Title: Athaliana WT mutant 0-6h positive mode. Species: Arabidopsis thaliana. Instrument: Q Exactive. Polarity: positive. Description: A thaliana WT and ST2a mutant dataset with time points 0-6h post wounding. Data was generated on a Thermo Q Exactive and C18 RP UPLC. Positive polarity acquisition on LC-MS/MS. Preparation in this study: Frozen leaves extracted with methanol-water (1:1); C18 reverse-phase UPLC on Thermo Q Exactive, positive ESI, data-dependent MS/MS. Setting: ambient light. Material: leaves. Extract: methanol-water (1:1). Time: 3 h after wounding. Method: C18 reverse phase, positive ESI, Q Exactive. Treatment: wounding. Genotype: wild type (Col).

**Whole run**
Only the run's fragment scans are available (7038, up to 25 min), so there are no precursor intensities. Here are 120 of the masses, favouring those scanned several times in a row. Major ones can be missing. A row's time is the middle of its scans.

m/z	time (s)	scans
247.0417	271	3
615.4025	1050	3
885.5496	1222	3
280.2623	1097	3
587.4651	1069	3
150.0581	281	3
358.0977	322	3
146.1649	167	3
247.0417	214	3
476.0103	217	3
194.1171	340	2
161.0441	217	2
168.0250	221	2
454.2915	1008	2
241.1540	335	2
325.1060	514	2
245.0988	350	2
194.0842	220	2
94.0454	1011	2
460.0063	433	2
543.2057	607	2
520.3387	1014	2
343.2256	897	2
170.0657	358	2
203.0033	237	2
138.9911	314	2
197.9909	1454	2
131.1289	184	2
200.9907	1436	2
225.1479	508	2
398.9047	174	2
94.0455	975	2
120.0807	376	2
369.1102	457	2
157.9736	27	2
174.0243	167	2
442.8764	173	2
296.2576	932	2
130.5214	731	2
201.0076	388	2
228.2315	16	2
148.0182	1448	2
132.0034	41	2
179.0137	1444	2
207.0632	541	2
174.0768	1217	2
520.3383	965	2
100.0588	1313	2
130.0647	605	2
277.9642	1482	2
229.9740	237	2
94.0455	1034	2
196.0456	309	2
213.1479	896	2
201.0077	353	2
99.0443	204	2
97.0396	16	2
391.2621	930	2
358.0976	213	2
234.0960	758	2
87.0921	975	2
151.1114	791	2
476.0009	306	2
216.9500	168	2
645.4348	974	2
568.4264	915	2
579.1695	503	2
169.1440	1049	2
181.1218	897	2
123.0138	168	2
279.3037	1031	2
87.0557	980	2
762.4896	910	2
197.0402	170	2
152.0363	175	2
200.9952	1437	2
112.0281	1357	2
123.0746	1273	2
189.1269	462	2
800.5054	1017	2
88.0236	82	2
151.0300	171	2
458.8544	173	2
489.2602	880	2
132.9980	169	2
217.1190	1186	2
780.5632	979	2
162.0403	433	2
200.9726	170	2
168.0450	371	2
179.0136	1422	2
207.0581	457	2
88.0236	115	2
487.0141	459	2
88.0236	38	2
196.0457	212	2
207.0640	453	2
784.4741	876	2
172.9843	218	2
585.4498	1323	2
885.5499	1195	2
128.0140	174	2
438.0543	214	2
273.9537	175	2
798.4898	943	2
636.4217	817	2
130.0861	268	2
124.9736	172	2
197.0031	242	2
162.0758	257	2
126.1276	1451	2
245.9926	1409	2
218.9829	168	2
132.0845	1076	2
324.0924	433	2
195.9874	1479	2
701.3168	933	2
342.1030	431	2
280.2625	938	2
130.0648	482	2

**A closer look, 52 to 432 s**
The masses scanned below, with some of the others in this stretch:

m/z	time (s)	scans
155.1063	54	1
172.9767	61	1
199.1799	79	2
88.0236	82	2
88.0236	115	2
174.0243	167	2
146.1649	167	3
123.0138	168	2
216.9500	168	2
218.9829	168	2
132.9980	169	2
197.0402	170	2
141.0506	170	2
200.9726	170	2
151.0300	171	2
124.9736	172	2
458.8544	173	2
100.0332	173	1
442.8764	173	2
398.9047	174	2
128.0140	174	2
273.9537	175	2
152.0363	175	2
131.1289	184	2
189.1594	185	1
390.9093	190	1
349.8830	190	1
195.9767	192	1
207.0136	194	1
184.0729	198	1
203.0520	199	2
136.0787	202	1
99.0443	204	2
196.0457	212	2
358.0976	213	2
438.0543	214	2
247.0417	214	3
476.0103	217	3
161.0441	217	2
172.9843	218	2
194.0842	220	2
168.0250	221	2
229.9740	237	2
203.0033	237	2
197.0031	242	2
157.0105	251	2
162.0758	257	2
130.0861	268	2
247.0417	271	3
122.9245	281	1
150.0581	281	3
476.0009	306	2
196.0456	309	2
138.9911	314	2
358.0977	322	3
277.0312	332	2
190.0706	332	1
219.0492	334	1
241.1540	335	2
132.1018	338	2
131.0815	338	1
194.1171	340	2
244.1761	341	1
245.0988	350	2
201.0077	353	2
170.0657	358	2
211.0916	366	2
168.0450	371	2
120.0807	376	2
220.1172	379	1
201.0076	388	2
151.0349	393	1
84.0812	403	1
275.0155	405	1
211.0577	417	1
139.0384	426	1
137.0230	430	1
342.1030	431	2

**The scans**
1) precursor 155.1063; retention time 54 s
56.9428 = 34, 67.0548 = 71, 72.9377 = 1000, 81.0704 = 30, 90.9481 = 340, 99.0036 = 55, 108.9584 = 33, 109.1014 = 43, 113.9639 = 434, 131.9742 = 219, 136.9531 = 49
Ion C9H15O2+, likely [M+H]+ of C9H14O2; structure open. Some main peaks are unassigned, so the spectrum may be mixed.

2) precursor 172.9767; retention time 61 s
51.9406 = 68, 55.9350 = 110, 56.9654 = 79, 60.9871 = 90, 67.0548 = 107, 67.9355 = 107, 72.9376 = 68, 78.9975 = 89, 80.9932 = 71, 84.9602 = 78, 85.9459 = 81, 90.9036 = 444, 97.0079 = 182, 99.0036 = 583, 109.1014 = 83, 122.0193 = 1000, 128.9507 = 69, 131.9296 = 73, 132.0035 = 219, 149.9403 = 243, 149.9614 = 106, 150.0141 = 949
Unassigned.

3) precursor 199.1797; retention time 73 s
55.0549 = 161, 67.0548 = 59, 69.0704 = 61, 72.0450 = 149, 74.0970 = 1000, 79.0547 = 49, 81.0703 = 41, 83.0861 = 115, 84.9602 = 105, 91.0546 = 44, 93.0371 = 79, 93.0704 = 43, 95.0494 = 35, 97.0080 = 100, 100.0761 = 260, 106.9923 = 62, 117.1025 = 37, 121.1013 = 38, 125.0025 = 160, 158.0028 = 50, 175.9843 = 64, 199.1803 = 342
Ion C11H23N2O+, likely [M+H]+ of C11H22N2O; structure open.
Chance of each structure for C11H22N2O [M+H]+:
- 38% 3-cyclohexyl-1,1-diethylurea, CCN(CC)C(=O)NC1CCCCC1
- 5% 1-butyl-3-cyclohexylurea, CCCCNC(=O)NC1CCCCC1
- 57% none of these
Fragment ions:
- 55.0549 = C4H7+
- 67.0548 = C5H7+
- 69.0704 = C5H9+
- 72.0450 = C3H6NO+
- 74.0970 = C4H12N+
- 79.0547 = C6H7+
- 81.0703 = C6H9+
- 83.0861 = C6H11+
- 91.0546 = C7H7+
- 93.0704 = C7H9+
- 100.0761 = C5H10NO+ loss of C6H13N
- 199.1803 = C11H23N2O+ precursor

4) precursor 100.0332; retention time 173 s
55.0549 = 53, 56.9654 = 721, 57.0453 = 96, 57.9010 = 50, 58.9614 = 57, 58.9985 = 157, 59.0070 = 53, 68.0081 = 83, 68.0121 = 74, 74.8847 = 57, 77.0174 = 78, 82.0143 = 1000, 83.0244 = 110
Small ions: 55.0549 C4H7+.

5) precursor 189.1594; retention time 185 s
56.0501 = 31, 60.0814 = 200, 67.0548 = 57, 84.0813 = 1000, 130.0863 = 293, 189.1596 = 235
Composition C9H21N2O2+; not identified further. Likely class: Carboxylic acids and derivatives.
Fragment ions:
- 60.0814 = C3H10N+
- 67.0548 = C5H7+
- 84.0813 = C5H10N+
- 130.0863 = C6H12NO2+ loss of C3H9N
- 189.1596 = C9H21N2O2+ precursor

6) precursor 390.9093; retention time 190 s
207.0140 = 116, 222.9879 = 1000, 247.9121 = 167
Likely inorganic or metal-containing ion.

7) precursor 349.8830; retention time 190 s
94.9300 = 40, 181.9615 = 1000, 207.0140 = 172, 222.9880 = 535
Likely inorganic or metal-containing ion.

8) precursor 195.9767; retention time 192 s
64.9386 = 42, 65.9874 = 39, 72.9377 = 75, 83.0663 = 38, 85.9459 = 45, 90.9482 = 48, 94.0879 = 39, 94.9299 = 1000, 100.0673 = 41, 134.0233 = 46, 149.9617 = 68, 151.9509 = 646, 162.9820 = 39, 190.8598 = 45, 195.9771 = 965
Likely inorganic or metal-containing ion.

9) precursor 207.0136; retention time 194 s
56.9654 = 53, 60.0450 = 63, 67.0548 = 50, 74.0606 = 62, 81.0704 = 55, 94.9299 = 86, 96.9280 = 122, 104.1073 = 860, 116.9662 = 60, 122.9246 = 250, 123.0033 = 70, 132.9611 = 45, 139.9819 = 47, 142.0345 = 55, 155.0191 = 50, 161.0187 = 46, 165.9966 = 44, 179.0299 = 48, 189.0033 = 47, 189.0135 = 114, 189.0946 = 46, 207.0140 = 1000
Likely inorganic or metal-containing ion. This scan alone may not settle the call.

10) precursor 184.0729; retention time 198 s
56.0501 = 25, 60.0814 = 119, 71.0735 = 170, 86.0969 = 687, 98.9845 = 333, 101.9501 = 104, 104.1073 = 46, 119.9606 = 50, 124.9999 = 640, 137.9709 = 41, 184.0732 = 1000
Composition C5H15NO4P+; not identified further.
Fragment ions:
- 60.0814 = C3H10N+
- 86.0969 = C5H12N+ loss of H3PO4
- 98.9845 = H4O4P+ loss of C5H11N
- 104.1073 = C5H14NO+ loss of HPO3
- 124.9999 = C2H6O4P+ loss of C3H9N
- 184.0732 = C5H15NO4P+ precursor

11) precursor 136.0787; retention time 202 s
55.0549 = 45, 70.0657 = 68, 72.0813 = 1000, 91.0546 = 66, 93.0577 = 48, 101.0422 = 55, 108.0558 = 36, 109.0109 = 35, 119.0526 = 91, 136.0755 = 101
Ion C5H14NOS+, likely [M+H]+ of C5H13NOS; structure open.
Chance of each structure for C5H13NOS [M+H]+:
- 16% 4-methylsulfinylbutan-1-amine, CS(=O)CCCCN
- 84% none of these
Fragment ions:
- 55.0549 = C4H7+
- 70.0657 = C4H8N+
- 72.0813 = C4H10N+ loss of CH4OS
- 101.0422 = C5H9S+ loss of H2O + NH3
- 119.0526 = C5H11OS+ loss of NH3

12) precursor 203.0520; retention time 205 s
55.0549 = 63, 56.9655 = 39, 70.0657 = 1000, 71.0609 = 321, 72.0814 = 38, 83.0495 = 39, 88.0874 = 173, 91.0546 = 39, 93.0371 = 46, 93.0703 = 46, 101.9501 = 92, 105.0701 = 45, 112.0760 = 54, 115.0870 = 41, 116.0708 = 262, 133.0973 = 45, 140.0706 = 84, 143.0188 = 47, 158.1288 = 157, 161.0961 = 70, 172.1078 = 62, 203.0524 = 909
Not annotated.

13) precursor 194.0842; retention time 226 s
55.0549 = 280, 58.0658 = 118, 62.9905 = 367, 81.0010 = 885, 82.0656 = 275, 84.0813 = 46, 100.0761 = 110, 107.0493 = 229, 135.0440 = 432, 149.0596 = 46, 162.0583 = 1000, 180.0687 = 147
Ion C7H16NO3S+, likely [M+H]+ of C7H15NO3S; structure open.
Fragment ions:
- 55.0549 = C4H7+
- 58.0658 = C3H8N+
- 62.9905 = CH3OS+
- 81.0010 = CH5O2S+
- 82.0656 = C5H8N+
- 84.0813 = C5H10N+
- 100.0761 = C5H10NO+ loss of C2H6O2S
- 107.0493 = C7H7O+
- 162.0583 = C6H12NO2S+ loss of CH4O
- 180.0687 = C6H14NO3S+ loss of CH2

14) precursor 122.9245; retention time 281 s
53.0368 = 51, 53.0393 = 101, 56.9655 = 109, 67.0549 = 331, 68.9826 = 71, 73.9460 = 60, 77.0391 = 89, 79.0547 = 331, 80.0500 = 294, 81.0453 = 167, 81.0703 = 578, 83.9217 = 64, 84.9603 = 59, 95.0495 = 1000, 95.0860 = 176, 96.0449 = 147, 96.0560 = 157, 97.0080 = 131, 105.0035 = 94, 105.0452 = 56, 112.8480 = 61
Unknown.

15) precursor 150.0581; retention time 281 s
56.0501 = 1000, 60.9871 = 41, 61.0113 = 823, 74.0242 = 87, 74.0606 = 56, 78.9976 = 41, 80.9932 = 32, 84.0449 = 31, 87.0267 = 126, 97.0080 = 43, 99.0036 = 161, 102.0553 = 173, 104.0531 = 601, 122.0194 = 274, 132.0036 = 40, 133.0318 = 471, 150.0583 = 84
[M+H]+ of Methionine (C5H11NO2S); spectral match. CSCCC(N)C(=O)O. Compound class: Organic acids and derivatives > Carboxylic acids and derivatives.
Fragment ions:
- 56.0501 = C3H6N+ loss of C2H6O2S
- 61.0113 = C2H5S+ loss of C3H7NO2
- 74.0242 = C2H4NO2+ loss of C3H8S
- 74.0606 = C3H8NO+ loss of C2H4OS
- 84.0449 = C4H6NO+
- 87.0267 = C4H7S+ loss of CH5NO2
- 102.0553 = C4H8NO2+ loss of CH4S
- 104.0531 = C4H10NS+ loss of CH2O2
- 133.0318 = C5H9O2S+ loss of NH3
- 150.0583 = C5H12NO2S+ precursor

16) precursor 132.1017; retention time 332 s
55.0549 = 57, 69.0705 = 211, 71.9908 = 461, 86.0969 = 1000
Ion C6H14NO2+, likely [M+H]+ of C6H13NO2; structure open. Likely class: Carboxylic acids and derivatives.
Chance of each structure for C6H13NO2 [M+H]+:
- 25% Leucine, CC(C)CC(N)C(=O)O
- 8% Isoleucine, CCC(C)C(N)C(=O)O
- 67% none of these
Fragment ions:
- 55.0549 = C4H7+ loss of C2H7NO2
- 69.0705 = C5H9+ loss of CH5NO2
- 86.0969 = C5H12N+ loss of CH2O2

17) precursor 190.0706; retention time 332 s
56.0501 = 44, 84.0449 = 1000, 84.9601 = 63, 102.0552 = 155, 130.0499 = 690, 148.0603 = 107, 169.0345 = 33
Neutral formula C7H11NO5 ([M+H]+); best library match N-acetyl-dl-glutamic acid, SMILES CC(=O)NC(CCC(=O)O)C(=O)O. Compound class: Organic acids and derivatives / Carboxylic acids and derivatives.
Fragment ions:
- 56.0501 = C3H6N+
- 84.0449 = C4H6NO+
- 102.0552 = C4H8NO2+ loss of C3H4O3
- 130.0499 = C5H8NO3+ from *CC(NC(C)=O)C(=O)O
- 148.0603 = C5H10NO4+ loss of C2H2O

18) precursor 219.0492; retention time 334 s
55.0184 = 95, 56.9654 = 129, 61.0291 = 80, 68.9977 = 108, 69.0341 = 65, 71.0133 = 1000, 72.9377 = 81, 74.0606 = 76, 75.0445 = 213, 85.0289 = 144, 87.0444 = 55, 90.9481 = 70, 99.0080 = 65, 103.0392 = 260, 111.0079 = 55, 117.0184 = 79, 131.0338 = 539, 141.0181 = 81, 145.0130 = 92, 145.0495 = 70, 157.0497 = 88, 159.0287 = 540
Composition C8H11O7+; not identified further.
Fragment ions:
- 55.0184 = C3H3O+
- 61.0291 = C2H5O2+
- 68.9977 = C3HO2+
- 69.0341 = C4H5O+
- 71.0133 = C3H3O2+
- 75.0445 = C3H7O2+
- 85.0289 = C4H5O2+
- 87.0444 = C4H7O2+
- 99.0080 = C4H3O3+
- 103.0392 = C4H7O3+
- 111.0079 = C5H3O3+
- 117.0184 = C4H5O4+
- 131.0338 = C5H7O4+ loss of C3H4O3
- 141.0181 = C6H5O4+ loss of C2H6O3
- 145.0130 = C5H5O5+ loss of C3H6O2
- 145.0495 = C6H9O4+ loss of C2H2O3
- 157.0497 = C7H9O4+ loss of CH2O3
- 159.0287 = C6H7O5+ loss of C2H4O2

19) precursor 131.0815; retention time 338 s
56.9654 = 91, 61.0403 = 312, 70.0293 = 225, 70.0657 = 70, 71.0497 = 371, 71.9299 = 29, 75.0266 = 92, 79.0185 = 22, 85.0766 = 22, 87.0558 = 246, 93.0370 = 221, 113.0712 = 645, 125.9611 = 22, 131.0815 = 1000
Ion C5H11N2O2+, likely [M+H]+ of C5H10N2O2; structure open.
Chance of each structure for C5H10N2O2 [M+H]+:
- 33% 4-hydroxy-6-methyl-1,3-diazinan-2-one, CC1CC(O)NC(=O)N1
- 67% none of these
Fragment ions:
- 70.0293 = C3H4NO+ loss of C2H7NO
- 70.0657 = C4H8N+ loss of CH3NO2
- 71.0497 = C4H7O+ loss of CH4N2O
- 87.0558 = C3H7N2O+ loss of C2H4O
- 113.0712 = C5H9N2O+ loss of H2O
- 131.0815 = C5H11N2O2+ precursor

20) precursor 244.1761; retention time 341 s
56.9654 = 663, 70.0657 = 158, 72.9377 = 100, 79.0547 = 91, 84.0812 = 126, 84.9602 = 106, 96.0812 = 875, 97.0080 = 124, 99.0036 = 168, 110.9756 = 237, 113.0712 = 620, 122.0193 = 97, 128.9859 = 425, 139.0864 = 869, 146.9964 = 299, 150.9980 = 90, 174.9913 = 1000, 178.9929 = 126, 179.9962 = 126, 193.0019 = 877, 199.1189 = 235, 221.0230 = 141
Losses from the precursor: C2H7N to 199.1189. Small ions: 113.0712 C5H9N2O+.

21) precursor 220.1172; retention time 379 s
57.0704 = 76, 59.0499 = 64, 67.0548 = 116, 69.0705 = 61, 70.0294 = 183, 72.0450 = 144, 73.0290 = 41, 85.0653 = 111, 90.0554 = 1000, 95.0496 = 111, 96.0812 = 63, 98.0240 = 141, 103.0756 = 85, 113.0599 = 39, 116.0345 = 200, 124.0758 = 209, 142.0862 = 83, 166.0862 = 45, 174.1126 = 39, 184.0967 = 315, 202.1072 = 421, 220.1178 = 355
Ion C9H18NO5+, likely [M+H]+ of C9H17NO5; structure open.
Chance of each structure for C9H17NO5 [M+H]+:
- 43% pantothenic acid, CC(C)(CO)C(O)C(=O)NCCC(=O)O
- 57% none of these
Fragment ions:
- 57.0704 = C4H9+
- 59.0499 = C3H7O+
- 67.0548 = C5H7+
- 69.0705 = C5H9+
- 70.0294 = C3H4NO+
- 72.0450 = C3H6NO+
- 73.0290 = C3H5O2+
- 85.0653 = C5H9O+
- 90.0554 = C3H8NO2+
- 95.0496 = C6H7O+
- 96.0812 = C6H10N+
- 98.0240 = C4H4NO2+
- 103.0756 = C5H11O2+
- 116.0345 = C4H6NO3+
- 124.0758 = C7H10NO+
- 142.0862 = C7H12NO2+ loss of C2H6O3
- 166.0862 = C9H12NO2+ loss of 3 H2O
- 184.0967 = C9H14NO3+ loss of 2 H2O
- 202.1072 = C9H16NO4+ loss of H2O
- 220.1178 = C9H18NO5+ precursor

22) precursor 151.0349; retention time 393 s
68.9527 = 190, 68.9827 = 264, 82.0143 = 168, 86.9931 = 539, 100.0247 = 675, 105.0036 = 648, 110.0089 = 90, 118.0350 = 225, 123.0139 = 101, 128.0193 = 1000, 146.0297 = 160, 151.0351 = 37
Reads as magnesium adduct ion (MgC5H7N2O2+).

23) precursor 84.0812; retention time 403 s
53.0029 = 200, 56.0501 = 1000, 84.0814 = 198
Composition C5H10N+; not identified further.
Chance of each structure for C5H9N [M+H]+:
- 16% Pentanenitrile, CCCCC#N
- 4% 2-methyl-3-methylideneazetidine, C=C1CNC1C
- 80% none of these
Fragment ions:
- 56.0501 = C3H6N+ loss of C2H4
- 84.0814 = C5H10N+ precursor

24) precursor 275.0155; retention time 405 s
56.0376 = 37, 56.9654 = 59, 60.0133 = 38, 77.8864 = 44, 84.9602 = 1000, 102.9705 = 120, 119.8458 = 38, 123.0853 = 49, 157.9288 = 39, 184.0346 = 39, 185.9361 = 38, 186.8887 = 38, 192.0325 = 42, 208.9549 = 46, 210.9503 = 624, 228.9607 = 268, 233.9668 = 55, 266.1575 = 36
Likely inorganic or metal-containing ion.

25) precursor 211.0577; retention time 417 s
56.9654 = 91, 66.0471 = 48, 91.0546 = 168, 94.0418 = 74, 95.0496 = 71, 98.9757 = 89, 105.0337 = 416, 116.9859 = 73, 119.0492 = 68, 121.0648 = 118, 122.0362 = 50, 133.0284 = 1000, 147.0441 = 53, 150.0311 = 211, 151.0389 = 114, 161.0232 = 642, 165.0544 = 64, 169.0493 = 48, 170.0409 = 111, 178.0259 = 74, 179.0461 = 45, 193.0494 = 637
Losses from the precursor: H2O to 193.0494. Small ions: 95.0496 C6H7O+.

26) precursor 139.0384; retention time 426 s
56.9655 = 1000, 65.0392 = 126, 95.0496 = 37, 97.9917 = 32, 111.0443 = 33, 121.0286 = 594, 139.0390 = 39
Ion C7H7O3+, likely [M+H]+ of C7H6O3; structure open. Some main peaks are unassigned, so the spectrum may be mixed.

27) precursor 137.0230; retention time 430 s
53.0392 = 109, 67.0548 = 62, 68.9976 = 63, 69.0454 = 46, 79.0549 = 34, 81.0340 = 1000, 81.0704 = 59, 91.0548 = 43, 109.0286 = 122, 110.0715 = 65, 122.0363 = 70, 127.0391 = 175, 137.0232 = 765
Composition C7H5O3+; not identified further. May be an in-source fragment.
Fragment ions:
- 53.0392 = C4H5+ loss of C3O3
- 68.9976 = C3HO2+ loss of C4H4O
- 81.0340 = C5H5O+ loss of C2O2
- 109.0286 = C6H5O2+ loss of CO
- 137.0232 = C7H5O3+ precursor

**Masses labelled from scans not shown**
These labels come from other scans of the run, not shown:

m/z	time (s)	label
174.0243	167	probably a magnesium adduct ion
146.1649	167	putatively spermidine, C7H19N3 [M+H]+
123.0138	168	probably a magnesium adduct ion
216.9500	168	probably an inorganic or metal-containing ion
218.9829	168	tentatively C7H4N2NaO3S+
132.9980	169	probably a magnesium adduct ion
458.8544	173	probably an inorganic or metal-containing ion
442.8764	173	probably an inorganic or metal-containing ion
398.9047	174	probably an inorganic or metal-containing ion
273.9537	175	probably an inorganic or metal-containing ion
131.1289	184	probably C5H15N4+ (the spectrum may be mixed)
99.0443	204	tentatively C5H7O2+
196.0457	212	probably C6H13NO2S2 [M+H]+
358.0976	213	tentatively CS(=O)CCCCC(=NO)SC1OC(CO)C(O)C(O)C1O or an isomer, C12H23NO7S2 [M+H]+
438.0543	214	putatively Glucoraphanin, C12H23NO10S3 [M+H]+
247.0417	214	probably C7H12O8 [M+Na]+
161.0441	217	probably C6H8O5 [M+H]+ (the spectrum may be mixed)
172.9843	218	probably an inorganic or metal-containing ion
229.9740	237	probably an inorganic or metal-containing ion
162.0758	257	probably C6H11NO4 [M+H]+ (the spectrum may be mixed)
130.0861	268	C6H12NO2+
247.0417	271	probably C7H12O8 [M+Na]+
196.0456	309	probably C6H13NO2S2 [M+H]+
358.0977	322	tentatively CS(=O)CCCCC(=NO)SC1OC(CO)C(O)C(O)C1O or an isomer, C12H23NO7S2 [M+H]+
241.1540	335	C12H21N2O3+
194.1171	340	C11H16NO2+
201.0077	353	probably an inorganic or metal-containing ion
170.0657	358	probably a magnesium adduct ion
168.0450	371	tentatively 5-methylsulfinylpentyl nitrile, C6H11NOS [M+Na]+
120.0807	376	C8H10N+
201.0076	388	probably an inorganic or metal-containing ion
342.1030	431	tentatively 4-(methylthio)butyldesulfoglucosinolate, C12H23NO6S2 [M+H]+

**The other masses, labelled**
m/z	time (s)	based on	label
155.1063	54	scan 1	probably C9H14O2 [M+H]+ (the spectrum may be mixed)
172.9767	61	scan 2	unknown
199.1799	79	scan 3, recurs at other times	probably C11H22N2O [M+H]+ (perhaps background, or a peak's tail)
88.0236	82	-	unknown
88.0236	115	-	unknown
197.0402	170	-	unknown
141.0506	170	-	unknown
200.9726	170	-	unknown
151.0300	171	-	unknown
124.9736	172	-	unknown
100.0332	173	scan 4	unknown
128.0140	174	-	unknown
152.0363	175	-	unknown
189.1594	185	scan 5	C9H21N2O2+
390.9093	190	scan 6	probably an inorganic or metal-containing ion
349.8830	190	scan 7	probably an inorganic or metal-containing ion
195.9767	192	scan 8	probably an inorganic or metal-containing ion
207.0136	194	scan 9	probably an inorganic or metal-containing ion
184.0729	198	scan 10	C5H15NO4P+
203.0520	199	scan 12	unknown
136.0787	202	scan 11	probably C5H13NOS [M+H]+
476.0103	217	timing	probably [M+K]+ of the molecule that gives 438.0543 (putatively Glucoraphanin)
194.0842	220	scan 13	probably C7H15NO3S [M+H]+
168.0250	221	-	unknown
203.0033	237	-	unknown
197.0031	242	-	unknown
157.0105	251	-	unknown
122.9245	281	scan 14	unknown
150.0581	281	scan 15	putatively Methionine, C5H11NO2S [M+H]+
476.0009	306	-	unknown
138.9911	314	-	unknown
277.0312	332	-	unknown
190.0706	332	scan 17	putatively N-acetyl-dl-glutamic acid, C7H11NO5 [M+H]+
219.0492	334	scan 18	C8H11O7+
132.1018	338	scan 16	probably C6H13NO2 [M+H]+
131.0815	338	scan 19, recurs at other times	probably C5H10N2O2 [M+H]+ (perhaps background, or a peak's tail)
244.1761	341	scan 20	unknown
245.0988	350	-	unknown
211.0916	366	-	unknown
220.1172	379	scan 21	probably C9H17NO5 [M+H]+
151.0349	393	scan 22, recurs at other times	probably a magnesium adduct ion (perhaps background, or a peak's tail)
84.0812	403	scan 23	C5H10N+
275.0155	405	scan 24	probably an inorganic or metal-containing ion
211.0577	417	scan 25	unknown
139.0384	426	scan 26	probably C7H6O3 [M+H]+ (the spectrum may be mixed)
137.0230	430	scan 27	C7H5O3+

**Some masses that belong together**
- At 214 s, 2 masses probably come from one molecule, putatively Glucoraphanin (C12H23NO10S3): 438.0543 [M+H]+ and 476.0103 [M+K]+.